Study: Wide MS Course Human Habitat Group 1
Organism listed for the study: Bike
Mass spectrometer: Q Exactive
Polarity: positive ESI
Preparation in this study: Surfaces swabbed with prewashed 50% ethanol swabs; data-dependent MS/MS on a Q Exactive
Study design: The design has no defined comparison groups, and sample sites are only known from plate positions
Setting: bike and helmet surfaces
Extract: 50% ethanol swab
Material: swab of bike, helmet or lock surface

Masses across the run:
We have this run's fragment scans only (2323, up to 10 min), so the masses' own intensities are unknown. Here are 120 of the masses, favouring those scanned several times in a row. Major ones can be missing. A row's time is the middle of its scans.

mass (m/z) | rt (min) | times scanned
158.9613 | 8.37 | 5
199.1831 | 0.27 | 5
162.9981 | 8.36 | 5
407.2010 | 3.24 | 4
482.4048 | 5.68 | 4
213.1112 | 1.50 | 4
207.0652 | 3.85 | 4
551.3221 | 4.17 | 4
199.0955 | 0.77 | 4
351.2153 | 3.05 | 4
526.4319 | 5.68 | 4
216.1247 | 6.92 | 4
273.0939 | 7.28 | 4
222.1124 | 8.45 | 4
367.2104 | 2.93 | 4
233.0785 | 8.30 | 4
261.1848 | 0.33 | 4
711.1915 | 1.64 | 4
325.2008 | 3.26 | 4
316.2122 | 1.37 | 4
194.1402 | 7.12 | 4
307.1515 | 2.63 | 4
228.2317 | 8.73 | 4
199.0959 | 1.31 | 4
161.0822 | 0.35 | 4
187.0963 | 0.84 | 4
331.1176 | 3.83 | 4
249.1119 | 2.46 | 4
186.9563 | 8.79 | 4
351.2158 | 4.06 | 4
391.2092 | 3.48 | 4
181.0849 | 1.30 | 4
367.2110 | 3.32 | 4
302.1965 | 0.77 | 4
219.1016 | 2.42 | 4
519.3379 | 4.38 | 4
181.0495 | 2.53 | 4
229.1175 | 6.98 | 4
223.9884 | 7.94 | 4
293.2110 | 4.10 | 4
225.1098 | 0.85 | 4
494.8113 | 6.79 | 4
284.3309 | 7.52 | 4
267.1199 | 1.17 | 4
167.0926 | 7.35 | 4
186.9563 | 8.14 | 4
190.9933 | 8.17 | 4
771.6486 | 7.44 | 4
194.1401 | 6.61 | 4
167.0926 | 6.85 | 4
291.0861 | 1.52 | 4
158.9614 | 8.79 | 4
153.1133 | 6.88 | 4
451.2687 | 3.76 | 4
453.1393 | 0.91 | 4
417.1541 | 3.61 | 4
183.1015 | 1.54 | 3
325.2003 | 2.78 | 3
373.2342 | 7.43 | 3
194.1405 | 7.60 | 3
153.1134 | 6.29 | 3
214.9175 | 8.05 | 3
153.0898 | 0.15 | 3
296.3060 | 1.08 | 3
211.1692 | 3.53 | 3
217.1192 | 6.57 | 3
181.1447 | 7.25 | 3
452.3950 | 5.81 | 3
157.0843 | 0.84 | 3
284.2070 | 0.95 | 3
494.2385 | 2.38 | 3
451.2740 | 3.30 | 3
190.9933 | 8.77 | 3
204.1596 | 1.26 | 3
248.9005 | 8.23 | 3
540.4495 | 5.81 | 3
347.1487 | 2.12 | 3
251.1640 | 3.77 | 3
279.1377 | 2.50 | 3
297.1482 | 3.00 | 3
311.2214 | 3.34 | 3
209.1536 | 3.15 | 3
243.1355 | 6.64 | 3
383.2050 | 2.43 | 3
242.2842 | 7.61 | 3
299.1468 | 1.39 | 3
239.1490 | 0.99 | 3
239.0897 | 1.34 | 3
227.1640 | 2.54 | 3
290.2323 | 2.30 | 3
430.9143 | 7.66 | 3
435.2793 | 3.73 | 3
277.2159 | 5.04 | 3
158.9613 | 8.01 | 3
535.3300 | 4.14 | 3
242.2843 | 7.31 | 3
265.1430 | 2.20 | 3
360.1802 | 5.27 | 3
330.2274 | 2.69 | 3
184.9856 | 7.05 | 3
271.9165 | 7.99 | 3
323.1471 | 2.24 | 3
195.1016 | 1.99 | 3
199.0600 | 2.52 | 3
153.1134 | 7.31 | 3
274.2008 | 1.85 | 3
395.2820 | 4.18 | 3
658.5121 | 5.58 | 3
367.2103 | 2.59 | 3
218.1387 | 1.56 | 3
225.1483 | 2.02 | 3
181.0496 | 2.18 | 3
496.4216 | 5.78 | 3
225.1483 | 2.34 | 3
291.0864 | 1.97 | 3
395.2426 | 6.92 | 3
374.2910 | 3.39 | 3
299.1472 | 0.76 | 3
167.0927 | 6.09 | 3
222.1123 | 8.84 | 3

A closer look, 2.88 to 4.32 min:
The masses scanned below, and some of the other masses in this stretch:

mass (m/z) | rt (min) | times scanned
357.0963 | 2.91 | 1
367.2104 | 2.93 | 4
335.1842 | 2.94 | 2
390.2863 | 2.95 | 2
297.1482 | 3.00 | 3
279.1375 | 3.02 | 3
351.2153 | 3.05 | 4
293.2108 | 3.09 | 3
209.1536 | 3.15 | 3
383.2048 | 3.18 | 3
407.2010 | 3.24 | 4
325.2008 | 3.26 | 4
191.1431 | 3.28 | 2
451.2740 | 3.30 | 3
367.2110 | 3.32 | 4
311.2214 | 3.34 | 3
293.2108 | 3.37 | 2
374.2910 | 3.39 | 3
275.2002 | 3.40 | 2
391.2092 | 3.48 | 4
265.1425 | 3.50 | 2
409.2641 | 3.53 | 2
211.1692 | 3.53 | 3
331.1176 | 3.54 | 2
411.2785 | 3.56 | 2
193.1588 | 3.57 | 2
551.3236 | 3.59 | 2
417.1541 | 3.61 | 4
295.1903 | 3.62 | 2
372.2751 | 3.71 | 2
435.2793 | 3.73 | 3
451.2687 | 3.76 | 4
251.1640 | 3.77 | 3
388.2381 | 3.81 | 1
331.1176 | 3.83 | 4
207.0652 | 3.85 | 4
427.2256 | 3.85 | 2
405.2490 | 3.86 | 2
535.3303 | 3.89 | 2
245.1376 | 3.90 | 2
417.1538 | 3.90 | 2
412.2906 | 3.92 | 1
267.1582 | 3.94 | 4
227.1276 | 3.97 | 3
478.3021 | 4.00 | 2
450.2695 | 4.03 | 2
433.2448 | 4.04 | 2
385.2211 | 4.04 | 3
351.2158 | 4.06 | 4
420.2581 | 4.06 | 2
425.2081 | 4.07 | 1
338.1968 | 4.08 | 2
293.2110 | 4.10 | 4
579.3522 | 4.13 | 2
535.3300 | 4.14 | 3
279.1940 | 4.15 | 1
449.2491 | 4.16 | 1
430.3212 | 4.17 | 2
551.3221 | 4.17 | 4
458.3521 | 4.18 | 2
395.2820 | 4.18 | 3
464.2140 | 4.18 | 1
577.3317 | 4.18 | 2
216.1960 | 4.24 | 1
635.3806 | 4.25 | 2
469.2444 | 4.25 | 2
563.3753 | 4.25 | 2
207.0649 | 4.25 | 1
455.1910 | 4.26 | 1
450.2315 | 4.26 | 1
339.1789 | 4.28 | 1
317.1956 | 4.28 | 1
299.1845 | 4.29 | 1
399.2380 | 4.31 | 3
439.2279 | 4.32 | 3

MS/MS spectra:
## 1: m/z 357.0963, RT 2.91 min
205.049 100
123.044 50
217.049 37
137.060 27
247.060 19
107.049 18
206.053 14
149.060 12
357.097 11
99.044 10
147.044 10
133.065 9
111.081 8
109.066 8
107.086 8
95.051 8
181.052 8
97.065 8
C19H17O7+; most likely C19H16O7 as [M+H]+. No structure assigned. Likely class: Flavonoids.
Peak formulas, by exact mass:
97.065 C6H9O+
99.044 C5H7O2+
107.049 C7H7O+
107.086 C8H11+
111.081 C7H11O+
123.044 C7H7O2+
133.065 C9H9O+
137.060 C8H9O2+
147.044 C9H7O2+
149.060 C9H9O2+
205.049 C11H9O4+ loss of C8H8O3
217.049 C12H9O4+ loss of C7H8O3
247.060 C13H11O5+ loss of C6H6O2
357.097 precursor

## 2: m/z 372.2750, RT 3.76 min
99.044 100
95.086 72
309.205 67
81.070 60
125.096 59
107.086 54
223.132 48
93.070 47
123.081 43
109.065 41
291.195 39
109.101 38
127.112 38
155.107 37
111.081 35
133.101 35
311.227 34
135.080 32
Formula candidates: C20H38NO5+, score 0.58. If C20H38NO5+: assigned product ions: 309.205 C18H29O4+, 291.195 C18H27O3+, 155.107 C9H15O2+, 133.101 C10H13+, 127.112 C8H15O+, 111.081 C7H11O+, 109.101 C8H13+, 109.065 C7H9O+, 107.086 C8H11+, 99.044 C5H7O2+, 95.086 C7H11+, 93.070 C7H9+, 81.070 C6H9+.

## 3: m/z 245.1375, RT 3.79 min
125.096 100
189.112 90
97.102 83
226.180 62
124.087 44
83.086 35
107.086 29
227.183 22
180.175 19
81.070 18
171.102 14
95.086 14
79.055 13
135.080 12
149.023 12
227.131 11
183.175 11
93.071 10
Fragments with one fitting formula: 171.102 C9H15O3+, 124.087 C6H10N3+, 107.086 C8H11+, 97.102 C7H13+, 95.086 C7H11+, 83.086 C6H11+, 81.070 C6H9+, 79.055 C6H7+. Formula candidates: C12H21O5+, score 0.33.

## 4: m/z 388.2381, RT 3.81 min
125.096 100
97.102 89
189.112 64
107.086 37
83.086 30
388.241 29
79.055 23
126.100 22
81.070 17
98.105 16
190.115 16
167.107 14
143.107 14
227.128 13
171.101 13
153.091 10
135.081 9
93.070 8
Fragments with one fitting formula: 171.101 C9H15O3+, 143.107 C8H15O2+, 107.086 C8H11+, 97.102 C7H13+, 93.070 C7H9+, 83.086 C6H11+, 81.070 C6H9+, 79.055 C6H7+.

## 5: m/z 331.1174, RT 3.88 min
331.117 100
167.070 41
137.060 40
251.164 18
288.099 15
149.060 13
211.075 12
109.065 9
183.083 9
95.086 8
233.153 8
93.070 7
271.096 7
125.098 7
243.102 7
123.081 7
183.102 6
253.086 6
C18H19O6+; most likely C18H18O6 as [M+H]+. No structure assigned.
Peak formulas, by exact mass:
93.070 C7H9+
95.086 C7H11+
109.065 C7H9O+
137.060 C8H9O2+ loss of C10H10O4
149.060 C9H9O2+ loss of C9H10O4
167.070 C9H11O3+ loss of C9H8O3
183.102 C10H15O3+ loss of C8H4O3
211.075 C14H11O2+ loss of C4H8O4
243.102 C15H15O3+ loss of C3H4O3
253.086 C16H13O3+ loss of C2H6O3
271.096 C16H15O4+ loss of C2H4O2
288.099 C16H16O5+•
331.117 precursor

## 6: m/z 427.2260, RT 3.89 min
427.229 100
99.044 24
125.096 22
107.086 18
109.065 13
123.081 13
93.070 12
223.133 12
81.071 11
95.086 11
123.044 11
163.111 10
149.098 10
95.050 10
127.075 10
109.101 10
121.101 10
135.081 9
Formula candidates: C21H35N2O5S+, score 0.52. Top candidate: [M+H]+ of C21H34N2O5S. If C21H35N2O5S+: fragments: 223.133 C13H19O3+, 163.111 C11H15O+, 127.075 C7H11O2+, 123.044 C7H7O2+, 109.101 C8H13+, 109.065 C7H9O+, 107.086 C8H11+, 99.044 C5H7O2+, 95.086 C7H11+, 95.050 C6H7O+, 93.070 C7H9+.

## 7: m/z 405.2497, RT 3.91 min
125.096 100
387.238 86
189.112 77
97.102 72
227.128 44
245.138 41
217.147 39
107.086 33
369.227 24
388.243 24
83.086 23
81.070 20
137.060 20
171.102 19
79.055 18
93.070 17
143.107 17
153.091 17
Tentative composition C20H37O8+.
Peak formulas, by exact mass:
79.055 C6H7+
81.070 C6H9+
83.086 C6H11+
93.070 C7H9+
97.102 C7H13+
107.086 C8H11+
137.060 C8H9O2+
143.107 C8H15O2+
153.091 C9H13O2+
171.102 C9H15O3+
189.112 C9H17O4+
227.128 C12H19O4+ loss of C8H18O4
245.138 C12H21O5+ loss of C8H16O3
369.227 C20H33O6+ loss of 2 H2O
387.238 C20H35O7+ loss of H2O

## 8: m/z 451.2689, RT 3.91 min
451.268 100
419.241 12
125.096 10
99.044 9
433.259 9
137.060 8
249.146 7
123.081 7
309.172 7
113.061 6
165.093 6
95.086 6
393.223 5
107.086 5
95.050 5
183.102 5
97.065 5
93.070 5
Mass differences fit H2O to 433.259. Fragments with one fitting formula: 107.086 C8H11+, 99.044 C5H7O2+, 97.065 C6H9O+, 95.086 C7H11+, 95.050 C6H7O+, 93.070 C7H9+.

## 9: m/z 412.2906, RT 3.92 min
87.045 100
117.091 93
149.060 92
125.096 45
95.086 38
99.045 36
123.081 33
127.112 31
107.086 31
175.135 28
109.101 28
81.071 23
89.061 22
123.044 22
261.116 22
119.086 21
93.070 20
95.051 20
Tentative composition C19H42NO8+.
Peak formulas, by exact mass:
87.045 C4H7O2+
93.070 C7H9+
95.086 C7H11+
99.045 C5H7O2+
107.086 C8H11+
109.101 C8H13+
117.091 C6H13O2+
119.086 C9H11+
123.044 C7H7O2+
127.112 C8H15O+
149.060 C9H9O2+
175.135 C12H17N+•

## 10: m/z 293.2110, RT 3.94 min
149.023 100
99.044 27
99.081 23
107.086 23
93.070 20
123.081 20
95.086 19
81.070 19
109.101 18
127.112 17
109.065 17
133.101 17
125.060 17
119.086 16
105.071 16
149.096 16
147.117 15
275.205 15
Ion formula C18H29O3+; adduct and structure open.
Peak formulas, by exact mass:
81.070 C6H9+
93.070 C7H9+
95.086 C7H11+ loss of C11H18O3
99.044 C5H7O2+ loss of C13H22O
99.081 C6H11O+ loss of C12H18O2
107.086 C8H11+ loss of C10H18O3
109.065 C7H9O+ loss of C11H20O2
109.101 C8H13+ loss of C10H16O3
119.086 C9H11+ loss of C9H18O3
125.060 C7H9O2+ loss of C11H20O
127.112 C8H15O+ loss of C10H14O2
133.101 C10H13+ loss of C8H16O3
147.117 C11H15+ loss of C7H14O3
149.096 C10H13O+ loss of C8H16O2

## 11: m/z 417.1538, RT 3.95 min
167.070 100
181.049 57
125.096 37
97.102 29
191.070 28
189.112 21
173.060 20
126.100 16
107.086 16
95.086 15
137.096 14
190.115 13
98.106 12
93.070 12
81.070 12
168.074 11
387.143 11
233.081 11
C22H25O8+; most likely C22H24O8 as [M+H]+. No structure assigned.
Peak formulas, by exact mass:
81.070 C6H9+
93.070 C7H9+
95.086 C7H11+
97.102 C7H13+
107.086 C8H11+
137.096 C9H13O+
167.070 C9H11O3+
173.060 C11H9O2+
181.049 C9H9O4+
189.112 C9H17O4+
191.070 C11H11O3+
233.081 C13H13O4+ loss of C9H12O4
387.143 C21H23O7+ loss of CH2O

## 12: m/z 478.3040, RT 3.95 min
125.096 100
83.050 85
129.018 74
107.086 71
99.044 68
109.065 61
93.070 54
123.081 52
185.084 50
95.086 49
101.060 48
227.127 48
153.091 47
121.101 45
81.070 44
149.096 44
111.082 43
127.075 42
Fragments with one fitting formula: 149.096 C10H13O+, 129.018 C5H5O4+, 127.075 C7H11O2+, 109.065 C7H9O+, 107.086 C8H11+, 101.060 C5H9O2+, 99.044 C5H7O2+, 95.086 C7H11+, 93.070 C7H9+, 83.050 C5H7O+, 81.070 C6H9+.

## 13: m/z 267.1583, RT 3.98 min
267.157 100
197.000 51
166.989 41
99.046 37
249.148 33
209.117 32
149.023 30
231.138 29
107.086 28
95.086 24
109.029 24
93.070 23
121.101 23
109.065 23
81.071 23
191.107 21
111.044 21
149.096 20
Mass differences fit H2O to 249.148, 2 H2O to 231.138. Fragments with one fitting formula: 149.096 C10H13O+, 111.044 C6H7O2+, 109.065 C7H9O+, 109.029 C6H5O2+, 107.086 C8H11+, 95.086 C7H11+, 93.070 C7H9+, 81.071 C6H9+.

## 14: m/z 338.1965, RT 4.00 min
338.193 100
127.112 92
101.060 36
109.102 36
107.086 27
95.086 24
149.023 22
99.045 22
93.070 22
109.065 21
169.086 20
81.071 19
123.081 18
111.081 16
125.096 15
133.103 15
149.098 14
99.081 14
Formula candidates: C18H28NO5+, score 0.72. If C18H28NO5+: assigned product ions: 169.086 C9H13O3+, 149.023 C8H5O3+, 127.112 C8H15O+, 111.081 C7H11O+, 109.102 C8H13+, 109.065 C7H9O+, 107.086 C8H11+, 101.060 C5H9O2+, 99.081 C6H11O+, 99.045 C5H7O2+, 95.086 C7H11+, 93.070 C7H9+.

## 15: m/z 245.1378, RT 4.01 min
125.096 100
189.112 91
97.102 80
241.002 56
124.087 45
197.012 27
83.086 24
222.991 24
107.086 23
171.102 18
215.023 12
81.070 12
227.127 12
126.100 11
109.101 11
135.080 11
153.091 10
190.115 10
Mass differences fit H2O to 227.127, C6H10O5 to 83.086. Formula candidates: C12H21O5+, score 0.83. Top candidate: [M+H]+ of C12H20O5. If C12H21O5+: assigned ions: 227.127 C12H19O4+, 189.112 C9H17O4+, 171.102 C9H15O3+, 153.091 C9H13O2+, 109.101 C8H13+, 107.086 C8H11+, 97.102 C7H13+, 83.086 C6H11+, 81.070 C6H9+. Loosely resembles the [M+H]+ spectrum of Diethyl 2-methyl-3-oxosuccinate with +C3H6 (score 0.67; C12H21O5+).

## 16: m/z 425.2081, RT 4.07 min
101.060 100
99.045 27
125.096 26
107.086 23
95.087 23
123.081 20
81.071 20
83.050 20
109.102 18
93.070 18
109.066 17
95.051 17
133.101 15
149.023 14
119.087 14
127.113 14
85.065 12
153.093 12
Fragments with one fitting formula: 133.101 C10H13+, 109.102 C8H13+, 107.086 C8H11+, 101.060 C5H9O2+, 99.045 C5H7O2+, 93.070 C7H9+, 85.065 C5H9O+, 83.050 C5H7O+, 81.071 C6H9+.

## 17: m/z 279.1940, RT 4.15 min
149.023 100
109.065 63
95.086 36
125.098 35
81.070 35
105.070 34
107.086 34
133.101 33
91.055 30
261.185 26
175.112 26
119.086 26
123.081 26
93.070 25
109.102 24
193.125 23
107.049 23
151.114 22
Fragments with one fitting formula: 133.101 C10H13+, 119.086 C9H11+, 109.102 C8H13+, 109.065 C7H9O+, 107.086 C8H11+, 107.049 C7H7O+, 105.070 C8H9+, 95.086 C7H11+, 93.070 C7H9+, 91.055 C7H7+, 81.070 C6H9+. Often a marker: 91.055 (benzyl or tropylium); isomers are possible.

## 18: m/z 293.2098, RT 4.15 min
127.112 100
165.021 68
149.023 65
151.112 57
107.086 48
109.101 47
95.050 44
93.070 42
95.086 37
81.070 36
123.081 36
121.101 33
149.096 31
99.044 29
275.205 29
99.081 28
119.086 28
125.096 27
Fragments with one fitting formula: 151.112 C10H15O+, 149.096 C10H13O+, 127.112 C8H15O+, 119.086 C9H11+, 109.101 C8H13+, 107.086 C8H11+, 99.081 C6H11O+, 99.044 C5H7O2+, 95.086 C7H11+, 95.050 C6H7O+, 93.070 C7H9+, 81.070 C6H9+.

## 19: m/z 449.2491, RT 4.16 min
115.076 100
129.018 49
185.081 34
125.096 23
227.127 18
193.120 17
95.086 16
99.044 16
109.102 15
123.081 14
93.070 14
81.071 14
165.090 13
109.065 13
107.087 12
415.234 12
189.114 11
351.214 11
Fragments with one fitting formula: 129.018 C5H5O4+, 115.076 C6H11O2+, 109.102 C8H13+, 109.065 C7H9O+, 99.044 C5H7O2+, 95.086 C7H11+, 93.070 C7H9+, 81.071 C6H9+.

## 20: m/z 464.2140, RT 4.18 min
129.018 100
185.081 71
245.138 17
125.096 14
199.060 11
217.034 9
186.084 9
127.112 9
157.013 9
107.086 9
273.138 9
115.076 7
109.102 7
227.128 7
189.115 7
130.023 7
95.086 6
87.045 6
Fragments with one fitting formula: 129.018 C5H5O4+, 127.112 C8H15O+, 115.076 C6H11O2+, 109.102 C8H13+, 107.086 C8H11+, 95.086 C7H11+, 87.045 C4H7O2+.

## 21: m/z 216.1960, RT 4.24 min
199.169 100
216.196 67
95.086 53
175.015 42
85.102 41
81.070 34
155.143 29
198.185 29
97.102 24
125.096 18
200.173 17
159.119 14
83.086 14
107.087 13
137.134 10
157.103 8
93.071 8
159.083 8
C12H26NO2+; most likely C12H25NO2 as [M+H]+. No structure assigned. Likely class: Organonitrogen compounds.
Peak formulas, by exact mass:
81.070 C6H9+
83.086 C6H11+ loss of C6H15NO2
85.102 C6H13+ loss of C6H13NO2
95.086 C7H11+
97.102 C7H13+ loss of C5H13NO2
155.143 C10H19O+ loss of C2H7NO
198.185 C12H24NO+ loss of H2O
199.169 C12H23O2+ loss of NH3
216.196 precursor
Chance of each structure for C12H25NO2 [M+H]+:
NAE 10:0, CCCCCCCCCC(=O)NCCO: 0.46
2-aminoethyl decanoate, CCCCCCCCCC(=O)OCCN: 0.06
not listed: 0.48

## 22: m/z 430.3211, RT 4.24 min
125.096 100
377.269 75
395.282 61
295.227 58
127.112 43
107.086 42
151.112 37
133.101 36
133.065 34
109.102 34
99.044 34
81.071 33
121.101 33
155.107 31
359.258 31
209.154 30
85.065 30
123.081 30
Fragments with one fitting formula: 155.107 C9H15O2+, 151.112 C10H15O+, 133.101 C10H13+, 127.112 C8H15O+, 109.102 C8H13+, 107.086 C8H11+, 99.044 C5H7O2+, 85.065 C5H9O+, 81.071 C6H9+.

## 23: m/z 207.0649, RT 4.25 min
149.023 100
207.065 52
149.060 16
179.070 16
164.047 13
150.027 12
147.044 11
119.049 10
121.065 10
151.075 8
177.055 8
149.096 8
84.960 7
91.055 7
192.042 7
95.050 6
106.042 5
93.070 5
Ion formula C11H11O4+; adduct and structure open.
Peak formulas, by exact mass:
91.055 C7H7+ loss of C4H4O4
93.070 C7H9+ loss of C4H2O4
95.050 C6H7O+ loss of C5H4O3
119.049 C8H7O+ loss of C3H4O3
121.065 C8H9O+ loss of C3H2O3
147.044 C9H7O2+ loss of C2H4O2
149.023 C8H5O3+ loss of C3H6O
149.060 C9H9O2+ loss of C2H2O2
151.075 C9H11O2+ loss of C2O2
164.047 C9H8O3+•
177.055 C10H9O3+ loss of CH2O
179.070 C10H11O3+ loss of CO
207.065 precursor

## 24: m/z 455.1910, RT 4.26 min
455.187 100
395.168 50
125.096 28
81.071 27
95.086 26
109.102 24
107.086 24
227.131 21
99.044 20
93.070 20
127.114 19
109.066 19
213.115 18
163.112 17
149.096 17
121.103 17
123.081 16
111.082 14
C20H32NaO10+; most likely C20H32O10 as [M+Na]+. No structure assigned.
Peak formulas, by exact mass:
81.071 C6H9+
93.070 C7H9+
95.086 C7H11+
99.044 C5H7O2+
107.086 C8H11+
109.102 C8H13+
149.096 C10H13O+
163.112 C11H15O+
395.168 C18H28NaO8+ loss of C2H4O2
455.187 precursor

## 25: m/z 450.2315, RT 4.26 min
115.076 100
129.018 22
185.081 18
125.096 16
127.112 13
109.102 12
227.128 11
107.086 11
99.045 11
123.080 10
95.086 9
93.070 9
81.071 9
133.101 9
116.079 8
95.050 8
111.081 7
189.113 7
Tentative composition C20H36NO10+. This ion alone may not settle the call.
Peak formulas, by exact mass:
81.071 C6H9+
93.070 C7H9+
95.050 C6H7O+
95.086 C7H11+
99.045 C5H7O2+
107.086 C8H11+
109.102 C8H13+
111.081 C7H11O+
115.076 C6H11O2+
127.112 C8H15O+
129.018 C5H5O4+
133.101 C10H13+
185.081 C9H13O4+
227.128 C12H19O4+

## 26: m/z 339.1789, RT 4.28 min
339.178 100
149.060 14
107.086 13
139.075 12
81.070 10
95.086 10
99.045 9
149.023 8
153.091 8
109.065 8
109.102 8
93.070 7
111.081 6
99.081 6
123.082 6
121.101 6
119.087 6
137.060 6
C16H28NaO6+; most likely C16H28O6 as [M+Na]+. No structure assigned. This ion alone may not settle the call.
Peak formulas, by exact mass:
81.070 C6H9+
93.070 C7H9+
95.086 C7H11+
99.045 C5H7O2+
99.081 C6H11O+
107.086 C8H11+
109.065 C7H9O+
109.102 C8H13+
111.081 C7H11O+
137.060 C8H9O2+
139.075 C8H11O2+
149.023 C8H5O3+
149.060 C9H9O2+
153.091 C9H13O2+ loss of C7H15NaO4
339.178 precursor

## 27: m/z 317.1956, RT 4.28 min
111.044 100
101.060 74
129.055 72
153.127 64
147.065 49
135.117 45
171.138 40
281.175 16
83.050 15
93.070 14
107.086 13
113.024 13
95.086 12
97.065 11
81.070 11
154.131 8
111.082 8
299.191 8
C16H29O6+; most likely C16H28O6 as [M+H]+. No structure assigned.
Peak formulas, by exact mass:
81.070 C6H9+
83.050 C5H7O+
93.070 C7H9+
95.086 C7H11+
97.065 C6H9O+
101.060 C5H9O2+
107.086 C8H11+
111.044 C6H7O2+
113.024 C5H5O3+
129.055 C6H9O3+ loss of C10H20O3
135.117 C10H15+ loss of C6H14O6
147.065 C6H11O4+ loss of C10H18O2
153.127 C10H17O+ loss of C6H12O5
171.138 C10H19O2+ loss of C6H10O4
281.175 C16H25O4+ loss of 2 H2O

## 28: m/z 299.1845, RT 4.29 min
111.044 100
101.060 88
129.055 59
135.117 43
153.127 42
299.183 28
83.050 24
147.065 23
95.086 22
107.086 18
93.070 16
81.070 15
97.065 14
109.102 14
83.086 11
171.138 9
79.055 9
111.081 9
Appears at about the same time as scan 27, and the two masses fit one molecule, C16H28O6, as [M+H]+ there and [M+H-H2O]+ here. So this ion is probably C16H27O5+.
Peak formulas, by exact mass:
79.055 C6H7+
81.070 C6H9+
83.050 C5H7O+
83.086 C6H11+
93.070 C7H9+
95.086 C7H11+
97.065 C6H9O+
101.060 C5H9O2+ loss of C11H18O3
107.086 C8H11+ loss of C8H16O5
109.102 C8H13+ loss of C8H14O5
111.044 C6H7O2+ loss of C10H20O3
111.081 C7H11O+ loss of C9H16O4
129.055 C6H9O3+ loss of C10H18O2
135.117 C10H15+ loss of C6H12O5
147.065 C6H11O4+ loss of C10H16O
153.127 C10H17O+ loss of C6H10O4
171.138 C10H19O2+ loss of C6H8O3
299.183 precursor

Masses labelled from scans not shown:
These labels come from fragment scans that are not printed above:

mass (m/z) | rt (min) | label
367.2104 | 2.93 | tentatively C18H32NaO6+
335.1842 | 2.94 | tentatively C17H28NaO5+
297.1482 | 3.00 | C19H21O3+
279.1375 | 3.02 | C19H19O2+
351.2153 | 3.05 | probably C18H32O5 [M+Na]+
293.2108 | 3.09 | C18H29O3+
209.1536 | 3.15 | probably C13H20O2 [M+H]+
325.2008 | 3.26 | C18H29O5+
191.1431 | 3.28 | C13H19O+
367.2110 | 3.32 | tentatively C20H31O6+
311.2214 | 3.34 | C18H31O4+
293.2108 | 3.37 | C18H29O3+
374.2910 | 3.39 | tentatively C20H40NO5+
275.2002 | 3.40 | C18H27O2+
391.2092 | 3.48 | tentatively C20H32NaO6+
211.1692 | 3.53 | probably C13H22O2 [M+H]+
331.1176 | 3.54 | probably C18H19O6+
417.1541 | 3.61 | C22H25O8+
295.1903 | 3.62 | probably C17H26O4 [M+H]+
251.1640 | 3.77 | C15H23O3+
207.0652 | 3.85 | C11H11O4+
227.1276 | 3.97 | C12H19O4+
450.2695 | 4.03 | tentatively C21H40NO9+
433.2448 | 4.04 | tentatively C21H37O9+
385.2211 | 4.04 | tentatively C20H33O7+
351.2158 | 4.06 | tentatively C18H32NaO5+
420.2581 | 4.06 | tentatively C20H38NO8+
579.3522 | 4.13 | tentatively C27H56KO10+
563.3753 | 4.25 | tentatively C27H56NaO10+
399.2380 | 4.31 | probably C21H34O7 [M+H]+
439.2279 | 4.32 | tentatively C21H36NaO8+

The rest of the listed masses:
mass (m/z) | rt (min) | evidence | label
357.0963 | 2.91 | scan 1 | probably C19H16O7 [M+H]+
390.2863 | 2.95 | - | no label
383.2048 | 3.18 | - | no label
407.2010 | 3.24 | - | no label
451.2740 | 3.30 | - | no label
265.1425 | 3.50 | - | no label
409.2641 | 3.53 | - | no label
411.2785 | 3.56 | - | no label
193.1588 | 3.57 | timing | probably [M+H-H2O]+ of the molecule that gives 211.1692 (C13H22O2)
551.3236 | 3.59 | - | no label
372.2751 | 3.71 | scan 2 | no label
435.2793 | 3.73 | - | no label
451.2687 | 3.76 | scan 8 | no label
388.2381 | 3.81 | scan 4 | no label
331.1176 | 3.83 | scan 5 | probably C18H18O6 [M+H]+
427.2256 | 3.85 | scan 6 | no label
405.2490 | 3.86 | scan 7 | tentatively C20H37O8+
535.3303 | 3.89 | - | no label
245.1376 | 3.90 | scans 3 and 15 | no label
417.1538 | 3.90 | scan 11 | probably C22H24O8 [M+H]+
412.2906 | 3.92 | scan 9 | tentatively C19H42NO8+
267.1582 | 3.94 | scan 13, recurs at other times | no label (perhaps background, or a peak's tail)
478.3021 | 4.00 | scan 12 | no label
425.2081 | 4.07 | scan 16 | no label
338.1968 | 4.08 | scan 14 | no label
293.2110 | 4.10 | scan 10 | C18H29O3+
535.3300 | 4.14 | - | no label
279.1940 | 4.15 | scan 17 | no label
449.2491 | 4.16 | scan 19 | no label
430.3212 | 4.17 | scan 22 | no label
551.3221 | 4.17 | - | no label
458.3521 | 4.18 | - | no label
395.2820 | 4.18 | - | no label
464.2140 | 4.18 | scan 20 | no label
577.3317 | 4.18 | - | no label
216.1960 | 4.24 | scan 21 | probably C12H25NO2 [M+H]+
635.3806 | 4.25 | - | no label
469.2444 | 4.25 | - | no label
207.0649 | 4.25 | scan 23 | C11H11O4+
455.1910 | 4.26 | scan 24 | probably C20H32O10 [M+Na]+
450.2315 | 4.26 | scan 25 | tentatively C20H36NO10+
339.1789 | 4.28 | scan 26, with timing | probably [M+Na]+ of the molecule that gives 317.1956 (C16H28O6)
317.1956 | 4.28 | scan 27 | probably C16H28O6 [M+H]+
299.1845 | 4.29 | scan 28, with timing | probably [M+H-H2O]+ of the molecule that gives 317.1956 (C16H28O6)

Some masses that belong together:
- At 3.53 min, 2 masses probably come from one molecule, C13H22O2: 211.1692 [M+H]+ and 193.1588 [M+H-H2O]+.
- At 4.28 min, 3 masses probably come from one molecule, C16H28O6: 317.1956 [M+H]+, 339.1789 [M+Na]+ and 299.1845 [M+H-H2O]+.